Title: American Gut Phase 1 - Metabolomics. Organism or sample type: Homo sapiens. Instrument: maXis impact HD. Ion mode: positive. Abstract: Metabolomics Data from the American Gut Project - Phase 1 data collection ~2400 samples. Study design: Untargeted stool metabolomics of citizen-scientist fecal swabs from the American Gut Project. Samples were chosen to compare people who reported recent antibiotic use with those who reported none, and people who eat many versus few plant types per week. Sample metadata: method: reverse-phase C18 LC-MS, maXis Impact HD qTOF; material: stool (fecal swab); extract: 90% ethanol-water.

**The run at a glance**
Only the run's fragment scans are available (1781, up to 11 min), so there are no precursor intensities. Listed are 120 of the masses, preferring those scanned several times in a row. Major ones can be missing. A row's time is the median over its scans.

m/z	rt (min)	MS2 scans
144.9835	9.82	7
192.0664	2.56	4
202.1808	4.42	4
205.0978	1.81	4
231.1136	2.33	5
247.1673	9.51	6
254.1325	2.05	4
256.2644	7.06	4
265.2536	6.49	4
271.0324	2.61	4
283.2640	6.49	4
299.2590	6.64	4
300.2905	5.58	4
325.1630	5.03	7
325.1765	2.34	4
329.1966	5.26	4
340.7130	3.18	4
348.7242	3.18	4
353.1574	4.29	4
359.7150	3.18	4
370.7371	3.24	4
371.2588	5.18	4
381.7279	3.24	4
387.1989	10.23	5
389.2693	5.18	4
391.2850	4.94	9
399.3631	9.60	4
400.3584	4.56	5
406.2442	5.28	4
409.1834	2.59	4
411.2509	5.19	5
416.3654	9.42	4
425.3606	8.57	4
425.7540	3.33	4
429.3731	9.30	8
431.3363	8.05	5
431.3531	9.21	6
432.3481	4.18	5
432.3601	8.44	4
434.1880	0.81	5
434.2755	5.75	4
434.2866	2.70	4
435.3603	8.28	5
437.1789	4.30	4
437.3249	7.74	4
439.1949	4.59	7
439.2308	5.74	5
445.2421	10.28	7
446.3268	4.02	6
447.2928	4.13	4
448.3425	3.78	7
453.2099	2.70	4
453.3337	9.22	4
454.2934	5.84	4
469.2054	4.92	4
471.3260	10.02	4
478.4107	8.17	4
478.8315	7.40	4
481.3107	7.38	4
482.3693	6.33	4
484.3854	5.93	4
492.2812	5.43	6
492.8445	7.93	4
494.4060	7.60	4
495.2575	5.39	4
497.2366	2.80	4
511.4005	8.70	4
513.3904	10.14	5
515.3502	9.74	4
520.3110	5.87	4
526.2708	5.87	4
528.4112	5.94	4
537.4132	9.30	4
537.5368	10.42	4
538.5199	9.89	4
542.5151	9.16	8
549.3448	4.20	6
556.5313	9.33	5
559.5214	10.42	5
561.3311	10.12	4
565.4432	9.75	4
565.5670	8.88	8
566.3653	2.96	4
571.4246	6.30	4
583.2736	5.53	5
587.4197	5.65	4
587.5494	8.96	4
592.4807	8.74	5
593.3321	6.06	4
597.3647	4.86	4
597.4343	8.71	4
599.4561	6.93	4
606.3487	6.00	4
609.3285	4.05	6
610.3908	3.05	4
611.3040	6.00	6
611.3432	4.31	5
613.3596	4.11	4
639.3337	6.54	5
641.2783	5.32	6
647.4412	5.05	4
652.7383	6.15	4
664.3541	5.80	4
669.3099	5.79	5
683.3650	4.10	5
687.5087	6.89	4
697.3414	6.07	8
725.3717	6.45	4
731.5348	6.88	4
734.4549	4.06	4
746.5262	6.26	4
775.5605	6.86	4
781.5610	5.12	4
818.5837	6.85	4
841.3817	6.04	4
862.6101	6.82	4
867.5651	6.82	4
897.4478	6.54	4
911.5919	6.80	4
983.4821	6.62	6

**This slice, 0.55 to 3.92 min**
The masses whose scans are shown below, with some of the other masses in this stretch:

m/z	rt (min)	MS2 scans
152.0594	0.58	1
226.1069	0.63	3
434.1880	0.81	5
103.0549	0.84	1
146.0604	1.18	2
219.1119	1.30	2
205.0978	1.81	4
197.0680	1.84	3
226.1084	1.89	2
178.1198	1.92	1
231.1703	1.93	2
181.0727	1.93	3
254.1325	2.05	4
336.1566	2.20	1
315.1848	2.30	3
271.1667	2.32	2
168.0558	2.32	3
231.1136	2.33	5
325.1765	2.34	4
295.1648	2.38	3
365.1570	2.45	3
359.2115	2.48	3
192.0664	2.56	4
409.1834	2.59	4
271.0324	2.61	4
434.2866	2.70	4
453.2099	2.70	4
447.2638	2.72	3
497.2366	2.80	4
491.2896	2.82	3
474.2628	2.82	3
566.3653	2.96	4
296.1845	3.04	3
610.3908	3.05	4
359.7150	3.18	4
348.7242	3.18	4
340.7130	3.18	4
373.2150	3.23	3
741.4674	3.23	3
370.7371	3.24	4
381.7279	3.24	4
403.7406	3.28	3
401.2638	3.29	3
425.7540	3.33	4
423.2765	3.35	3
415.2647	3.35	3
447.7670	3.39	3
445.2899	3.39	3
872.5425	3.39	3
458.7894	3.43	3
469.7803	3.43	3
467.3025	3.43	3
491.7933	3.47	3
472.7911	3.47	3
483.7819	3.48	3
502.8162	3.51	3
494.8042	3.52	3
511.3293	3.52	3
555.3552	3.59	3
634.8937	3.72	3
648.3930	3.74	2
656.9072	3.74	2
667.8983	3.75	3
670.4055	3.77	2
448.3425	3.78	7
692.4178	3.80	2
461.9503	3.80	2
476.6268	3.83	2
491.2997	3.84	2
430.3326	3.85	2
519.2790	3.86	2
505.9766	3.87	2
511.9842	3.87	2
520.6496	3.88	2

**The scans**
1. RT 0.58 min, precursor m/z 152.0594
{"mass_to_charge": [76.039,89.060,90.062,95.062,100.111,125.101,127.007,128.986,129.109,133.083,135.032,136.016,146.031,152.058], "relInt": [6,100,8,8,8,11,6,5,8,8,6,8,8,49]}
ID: Fragments with one fitting formula: 89.060 C4H9O2+, 76.039 C2H6NO2+.

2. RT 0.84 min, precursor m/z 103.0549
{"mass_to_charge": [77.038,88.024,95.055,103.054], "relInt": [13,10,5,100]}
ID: Best ion formula, uncertain: C8H7+.

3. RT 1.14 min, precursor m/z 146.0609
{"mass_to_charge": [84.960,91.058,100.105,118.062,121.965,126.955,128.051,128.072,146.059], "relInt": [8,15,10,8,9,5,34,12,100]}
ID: Precursor loses H2O to 128.051. Best ion formula, uncertain: C9H8NO+.

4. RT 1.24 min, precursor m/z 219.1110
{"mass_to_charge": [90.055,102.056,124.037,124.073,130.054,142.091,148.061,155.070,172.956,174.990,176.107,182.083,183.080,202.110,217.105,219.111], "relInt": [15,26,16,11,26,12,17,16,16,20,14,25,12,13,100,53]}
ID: Fragments with one fitting formula: 90.055 C3H8NO2+.

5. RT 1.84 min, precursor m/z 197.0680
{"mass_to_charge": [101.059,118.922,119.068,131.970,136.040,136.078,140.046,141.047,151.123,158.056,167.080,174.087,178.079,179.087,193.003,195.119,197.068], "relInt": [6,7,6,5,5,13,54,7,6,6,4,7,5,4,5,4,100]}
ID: Formula candidates: C7H9N4O3+, score 0.10.

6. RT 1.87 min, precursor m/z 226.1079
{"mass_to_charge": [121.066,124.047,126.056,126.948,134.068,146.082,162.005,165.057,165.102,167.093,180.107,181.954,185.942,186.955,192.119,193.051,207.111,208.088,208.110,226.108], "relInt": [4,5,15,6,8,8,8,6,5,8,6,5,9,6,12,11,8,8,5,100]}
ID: Best ion formula, uncertain: C11H16NO4+. This scan alone may not settle the call.

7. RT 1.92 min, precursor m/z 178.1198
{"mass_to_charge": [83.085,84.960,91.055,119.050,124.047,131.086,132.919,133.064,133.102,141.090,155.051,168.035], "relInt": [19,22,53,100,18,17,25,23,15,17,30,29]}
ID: Fragments with one fitting formula: 83.085 C6H11+.

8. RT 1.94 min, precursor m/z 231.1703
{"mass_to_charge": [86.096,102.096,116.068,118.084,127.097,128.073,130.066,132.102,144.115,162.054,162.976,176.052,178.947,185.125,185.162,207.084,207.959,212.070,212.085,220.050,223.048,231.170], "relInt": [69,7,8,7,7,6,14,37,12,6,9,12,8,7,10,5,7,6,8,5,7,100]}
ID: Likely formula C11H22N2O3 ([M+H]+, ion C11H23N2O3+).

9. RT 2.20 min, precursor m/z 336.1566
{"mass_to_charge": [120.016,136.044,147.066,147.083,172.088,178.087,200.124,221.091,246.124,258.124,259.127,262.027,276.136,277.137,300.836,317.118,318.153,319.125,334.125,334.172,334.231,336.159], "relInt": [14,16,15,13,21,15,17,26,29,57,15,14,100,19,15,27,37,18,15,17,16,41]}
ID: Precursor loses C2H4O2 to 276.136. Best ion formula, uncertain: C16H22N3O5+. This scan alone may not settle the call.

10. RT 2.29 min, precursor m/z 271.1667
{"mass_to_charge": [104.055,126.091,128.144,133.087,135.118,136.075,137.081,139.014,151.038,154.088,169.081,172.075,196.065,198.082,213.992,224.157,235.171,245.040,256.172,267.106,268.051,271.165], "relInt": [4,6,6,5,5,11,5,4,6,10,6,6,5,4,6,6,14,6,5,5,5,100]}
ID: Fragments with one fitting formula: 128.144 C8H18N+.

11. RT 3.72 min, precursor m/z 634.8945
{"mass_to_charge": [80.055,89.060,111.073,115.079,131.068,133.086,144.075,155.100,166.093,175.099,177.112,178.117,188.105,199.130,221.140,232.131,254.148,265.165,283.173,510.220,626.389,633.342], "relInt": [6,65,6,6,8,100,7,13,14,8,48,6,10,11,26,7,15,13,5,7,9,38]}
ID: Fragments with one fitting formula: 89.060 C4H9O2+.

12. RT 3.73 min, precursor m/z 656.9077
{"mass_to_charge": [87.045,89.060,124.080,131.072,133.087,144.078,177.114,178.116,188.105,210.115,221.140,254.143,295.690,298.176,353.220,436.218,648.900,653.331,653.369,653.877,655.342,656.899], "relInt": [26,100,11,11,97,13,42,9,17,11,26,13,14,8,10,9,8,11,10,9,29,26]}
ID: Fragments with one fitting formula: 89.060 C4H9O2+, 87.045 C4H7O2+.

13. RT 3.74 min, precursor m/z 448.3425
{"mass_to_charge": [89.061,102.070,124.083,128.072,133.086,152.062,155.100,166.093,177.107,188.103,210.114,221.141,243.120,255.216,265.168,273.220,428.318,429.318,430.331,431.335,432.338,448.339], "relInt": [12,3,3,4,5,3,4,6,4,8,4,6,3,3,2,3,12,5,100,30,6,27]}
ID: Precursor loses H2O to 430.331. The ion is C27H46NO4+. This scan alone may not settle the call. (p = 0.91)

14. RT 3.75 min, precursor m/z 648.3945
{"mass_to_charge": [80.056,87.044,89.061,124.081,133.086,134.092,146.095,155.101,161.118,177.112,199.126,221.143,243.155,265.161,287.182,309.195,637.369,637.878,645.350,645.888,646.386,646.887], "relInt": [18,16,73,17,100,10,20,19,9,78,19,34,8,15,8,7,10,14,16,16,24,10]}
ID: Best ion formula, uncertain: C32H58NO12+. This scan alone may not settle the call. (p = 0.80)

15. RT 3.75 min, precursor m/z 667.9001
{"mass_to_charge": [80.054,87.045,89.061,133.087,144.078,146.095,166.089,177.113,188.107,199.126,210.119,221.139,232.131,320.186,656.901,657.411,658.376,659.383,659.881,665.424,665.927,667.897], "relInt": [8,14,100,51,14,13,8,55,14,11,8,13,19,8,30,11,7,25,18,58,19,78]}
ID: Fragments with one fitting formula: 146.095 C10H12N+, 87.045 C4H7O2+.

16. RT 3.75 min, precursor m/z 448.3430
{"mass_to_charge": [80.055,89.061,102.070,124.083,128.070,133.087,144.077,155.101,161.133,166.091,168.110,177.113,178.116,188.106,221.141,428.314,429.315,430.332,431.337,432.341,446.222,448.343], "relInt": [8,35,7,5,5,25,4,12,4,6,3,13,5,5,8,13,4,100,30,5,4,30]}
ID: Precursor loses H2O to 430.332. The ion is C27H46NO4+. This scan alone may not settle the call.

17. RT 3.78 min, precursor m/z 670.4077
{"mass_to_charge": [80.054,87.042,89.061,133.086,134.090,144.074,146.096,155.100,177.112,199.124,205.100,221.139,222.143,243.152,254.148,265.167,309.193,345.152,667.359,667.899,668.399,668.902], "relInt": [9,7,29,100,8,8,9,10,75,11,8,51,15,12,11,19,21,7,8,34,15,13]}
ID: Fragments with one fitting formula: 146.096 C10H12N+.

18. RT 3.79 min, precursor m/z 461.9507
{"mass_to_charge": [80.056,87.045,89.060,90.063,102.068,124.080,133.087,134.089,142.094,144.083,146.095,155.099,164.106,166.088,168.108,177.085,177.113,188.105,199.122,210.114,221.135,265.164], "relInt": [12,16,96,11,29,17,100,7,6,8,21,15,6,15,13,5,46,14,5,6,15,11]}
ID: Fragments with one fitting formula: 146.095 C10H12N+, 89.060 C4H9O2+, 87.045 C4H7O2+.

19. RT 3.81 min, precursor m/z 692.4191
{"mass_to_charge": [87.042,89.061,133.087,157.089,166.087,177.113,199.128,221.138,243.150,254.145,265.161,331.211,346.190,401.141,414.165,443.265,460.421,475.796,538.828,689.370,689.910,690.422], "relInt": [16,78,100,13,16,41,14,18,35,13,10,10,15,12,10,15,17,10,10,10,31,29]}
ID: Best ion formula, uncertain: C34H62NO13+. This scan alone may not settle the call.

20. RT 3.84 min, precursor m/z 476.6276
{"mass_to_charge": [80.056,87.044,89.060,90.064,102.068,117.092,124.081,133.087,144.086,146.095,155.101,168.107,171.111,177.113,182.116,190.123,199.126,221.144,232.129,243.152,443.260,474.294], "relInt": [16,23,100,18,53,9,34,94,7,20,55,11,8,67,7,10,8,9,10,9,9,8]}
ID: Fragments with one fitting formula: 89.060 C4H9O2+, 87.044 C4H7O2+.

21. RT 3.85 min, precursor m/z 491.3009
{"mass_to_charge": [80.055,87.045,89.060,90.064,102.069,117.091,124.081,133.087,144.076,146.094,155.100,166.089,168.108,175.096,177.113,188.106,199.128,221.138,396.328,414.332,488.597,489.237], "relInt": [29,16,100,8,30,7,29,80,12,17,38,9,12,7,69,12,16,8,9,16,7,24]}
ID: Best ion formula, uncertain: C28H43O7+. Another ion of the same compound would help confirm this.

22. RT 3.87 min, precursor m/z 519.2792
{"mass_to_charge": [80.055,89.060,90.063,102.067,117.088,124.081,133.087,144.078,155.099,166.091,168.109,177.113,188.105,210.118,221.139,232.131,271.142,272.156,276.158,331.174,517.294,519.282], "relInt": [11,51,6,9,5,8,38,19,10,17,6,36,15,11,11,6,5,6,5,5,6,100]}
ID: Best ion formula, uncertain: C25H43O11+. This scan alone may not settle the call. (p = 0.88).
Structure candidates for C25H42O11 [M+H]+, most likely first: O=Cc1ccc(OCCOCCOCCOCCOCCOCCOCCOCCOCCO)cc1 (17%); something else (83%)

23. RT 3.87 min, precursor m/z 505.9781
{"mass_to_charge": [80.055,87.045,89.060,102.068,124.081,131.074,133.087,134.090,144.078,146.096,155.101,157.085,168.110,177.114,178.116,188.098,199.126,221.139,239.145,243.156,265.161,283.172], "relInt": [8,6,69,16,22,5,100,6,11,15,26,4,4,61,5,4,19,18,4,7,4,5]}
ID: Fragments with one fitting formula: 146.096 C10H12N+, 89.060 C4H9O2+.

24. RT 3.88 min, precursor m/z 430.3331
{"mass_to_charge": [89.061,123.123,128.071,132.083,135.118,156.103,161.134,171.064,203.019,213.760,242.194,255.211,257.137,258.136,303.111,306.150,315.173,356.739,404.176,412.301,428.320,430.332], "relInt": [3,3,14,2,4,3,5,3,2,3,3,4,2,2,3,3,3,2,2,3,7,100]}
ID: Best ion formula, uncertain: C27H44NO3+. This scan alone may not settle the call.

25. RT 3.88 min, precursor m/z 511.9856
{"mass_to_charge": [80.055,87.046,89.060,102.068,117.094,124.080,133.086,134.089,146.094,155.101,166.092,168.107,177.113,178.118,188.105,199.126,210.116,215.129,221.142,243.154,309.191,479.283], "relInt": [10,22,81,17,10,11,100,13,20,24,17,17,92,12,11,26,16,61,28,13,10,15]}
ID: Fragments with one fitting formula: 89.060 C4H9O2+.

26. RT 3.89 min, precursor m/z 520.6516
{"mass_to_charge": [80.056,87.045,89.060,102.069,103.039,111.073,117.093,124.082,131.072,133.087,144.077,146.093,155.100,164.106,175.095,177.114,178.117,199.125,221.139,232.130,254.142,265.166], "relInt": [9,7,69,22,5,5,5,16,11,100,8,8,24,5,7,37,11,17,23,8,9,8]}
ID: Fragments with one fitting formula: 103.039 C4H7O3+, 89.060 C4H9O2+, 87.045 C4H7O2+.

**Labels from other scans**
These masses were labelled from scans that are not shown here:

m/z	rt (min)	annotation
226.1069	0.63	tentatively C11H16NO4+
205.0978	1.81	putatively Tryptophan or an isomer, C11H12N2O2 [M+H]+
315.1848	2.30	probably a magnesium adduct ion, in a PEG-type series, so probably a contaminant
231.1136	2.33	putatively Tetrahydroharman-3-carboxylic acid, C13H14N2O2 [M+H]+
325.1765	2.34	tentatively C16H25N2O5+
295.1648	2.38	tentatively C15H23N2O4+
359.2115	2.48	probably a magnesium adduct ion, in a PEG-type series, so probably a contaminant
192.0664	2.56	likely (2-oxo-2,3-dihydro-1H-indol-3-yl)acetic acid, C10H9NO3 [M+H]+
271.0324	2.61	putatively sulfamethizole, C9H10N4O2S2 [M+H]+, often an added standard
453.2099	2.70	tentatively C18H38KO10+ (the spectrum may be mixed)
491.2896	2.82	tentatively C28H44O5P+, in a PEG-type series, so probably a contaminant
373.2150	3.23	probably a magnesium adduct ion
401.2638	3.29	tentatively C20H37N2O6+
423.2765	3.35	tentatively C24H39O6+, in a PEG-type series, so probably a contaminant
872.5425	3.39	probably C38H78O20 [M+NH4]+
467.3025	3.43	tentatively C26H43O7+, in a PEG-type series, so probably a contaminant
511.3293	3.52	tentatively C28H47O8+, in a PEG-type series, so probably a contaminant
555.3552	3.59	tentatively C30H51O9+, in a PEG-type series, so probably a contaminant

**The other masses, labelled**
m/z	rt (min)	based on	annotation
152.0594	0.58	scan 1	no label
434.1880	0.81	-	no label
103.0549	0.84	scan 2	tentatively C8H7+
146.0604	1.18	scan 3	tentatively C9H8NO+
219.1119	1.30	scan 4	no label
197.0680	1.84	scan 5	no label
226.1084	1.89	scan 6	tentatively C11H16NO4+
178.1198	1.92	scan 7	no label
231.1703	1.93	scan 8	probably C11H22N2O3 [M+H]+
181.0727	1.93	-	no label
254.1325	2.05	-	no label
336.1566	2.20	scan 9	tentatively C16H22N3O5+
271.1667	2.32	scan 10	no label
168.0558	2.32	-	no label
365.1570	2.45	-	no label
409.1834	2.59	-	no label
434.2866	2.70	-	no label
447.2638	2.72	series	probably an ethoxylated polymer, in a series 44.026 Da apart in neutral mass
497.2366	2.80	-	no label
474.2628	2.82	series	probably an ethoxylated polymer, in a series 44.026 Da apart in neutral mass
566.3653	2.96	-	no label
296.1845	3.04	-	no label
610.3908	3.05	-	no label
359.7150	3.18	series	probably an ethoxylated polymer, in a series 44.026 Da apart in neutral mass
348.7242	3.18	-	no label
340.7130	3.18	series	probably an ethoxylated polymer, in a series 44.026 Da apart in neutral mass
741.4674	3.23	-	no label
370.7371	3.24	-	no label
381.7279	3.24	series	probably an ethoxylated polymer, in a series 44.026 Da apart in neutral mass
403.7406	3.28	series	probably an ethoxylated polymer, in a series 44.026 Da apart in neutral mass
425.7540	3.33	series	probably an ethoxylated polymer, in a series 44.026 Da apart in neutral mass
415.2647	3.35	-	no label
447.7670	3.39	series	probably an ethoxylated polymer, in a series 44.026 Da apart in neutral mass
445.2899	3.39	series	probably an ethoxylated polymer, in a series 44.026 Da apart in neutral mass
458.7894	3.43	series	probably an ethoxylated polymer, in a series 44.026 Da apart in neutral mass
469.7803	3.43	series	probably an ethoxylated polymer, in a series 44.026 Da apart in neutral mass
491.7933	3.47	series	probably an ethoxylated polymer, in a series 44.026 Da apart in neutral mass
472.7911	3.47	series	probably an ethoxylated polymer, in a series 44.026 Da apart in neutral mass
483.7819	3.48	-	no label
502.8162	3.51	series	probably an ethoxylated polymer, in a series 44.026 Da apart in neutral mass
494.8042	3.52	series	probably an ethoxylated polymer, in a series 44.026 Da apart in neutral mass
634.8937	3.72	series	probably an ethoxylated polymer, in a series 44.026 Da apart in neutral mass
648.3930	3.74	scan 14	tentatively C32H58NO12+, in a PEG-type series, so probably a contaminant
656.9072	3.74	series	probably an ethoxylated polymer, in a series 44.026 Da apart in neutral mass
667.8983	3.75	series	probably an ethoxylated polymer, in a series 44.026 Da apart in neutral mass
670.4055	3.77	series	probably an ethoxylated polymer, in a series 44.026 Da apart in neutral mass
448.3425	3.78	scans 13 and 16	probably C27H46NO4+
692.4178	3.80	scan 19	tentatively C34H62NO13+, in a PEG-type series, so probably a contaminant
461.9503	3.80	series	probably an ethoxylated polymer, in a series 44.026 Da apart in neutral mass
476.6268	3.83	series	probably an ethoxylated polymer, in a series 44.026 Da apart in neutral mass
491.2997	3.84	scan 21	tentatively C28H43O7+, in a PEG-type series, so probably a contaminant
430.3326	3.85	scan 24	tentatively C27H44NO3+
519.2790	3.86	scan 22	tentatively C25H43O11+
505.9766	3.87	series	probably an ethoxylated polymer, in a series 44.026 Da apart in neutral mass
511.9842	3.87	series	probably an ethoxylated polymer, in a series 44.026 Da apart in neutral mass
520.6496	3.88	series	probably an ethoxylated polymer, in a series 44.026 Da apart in neutral mass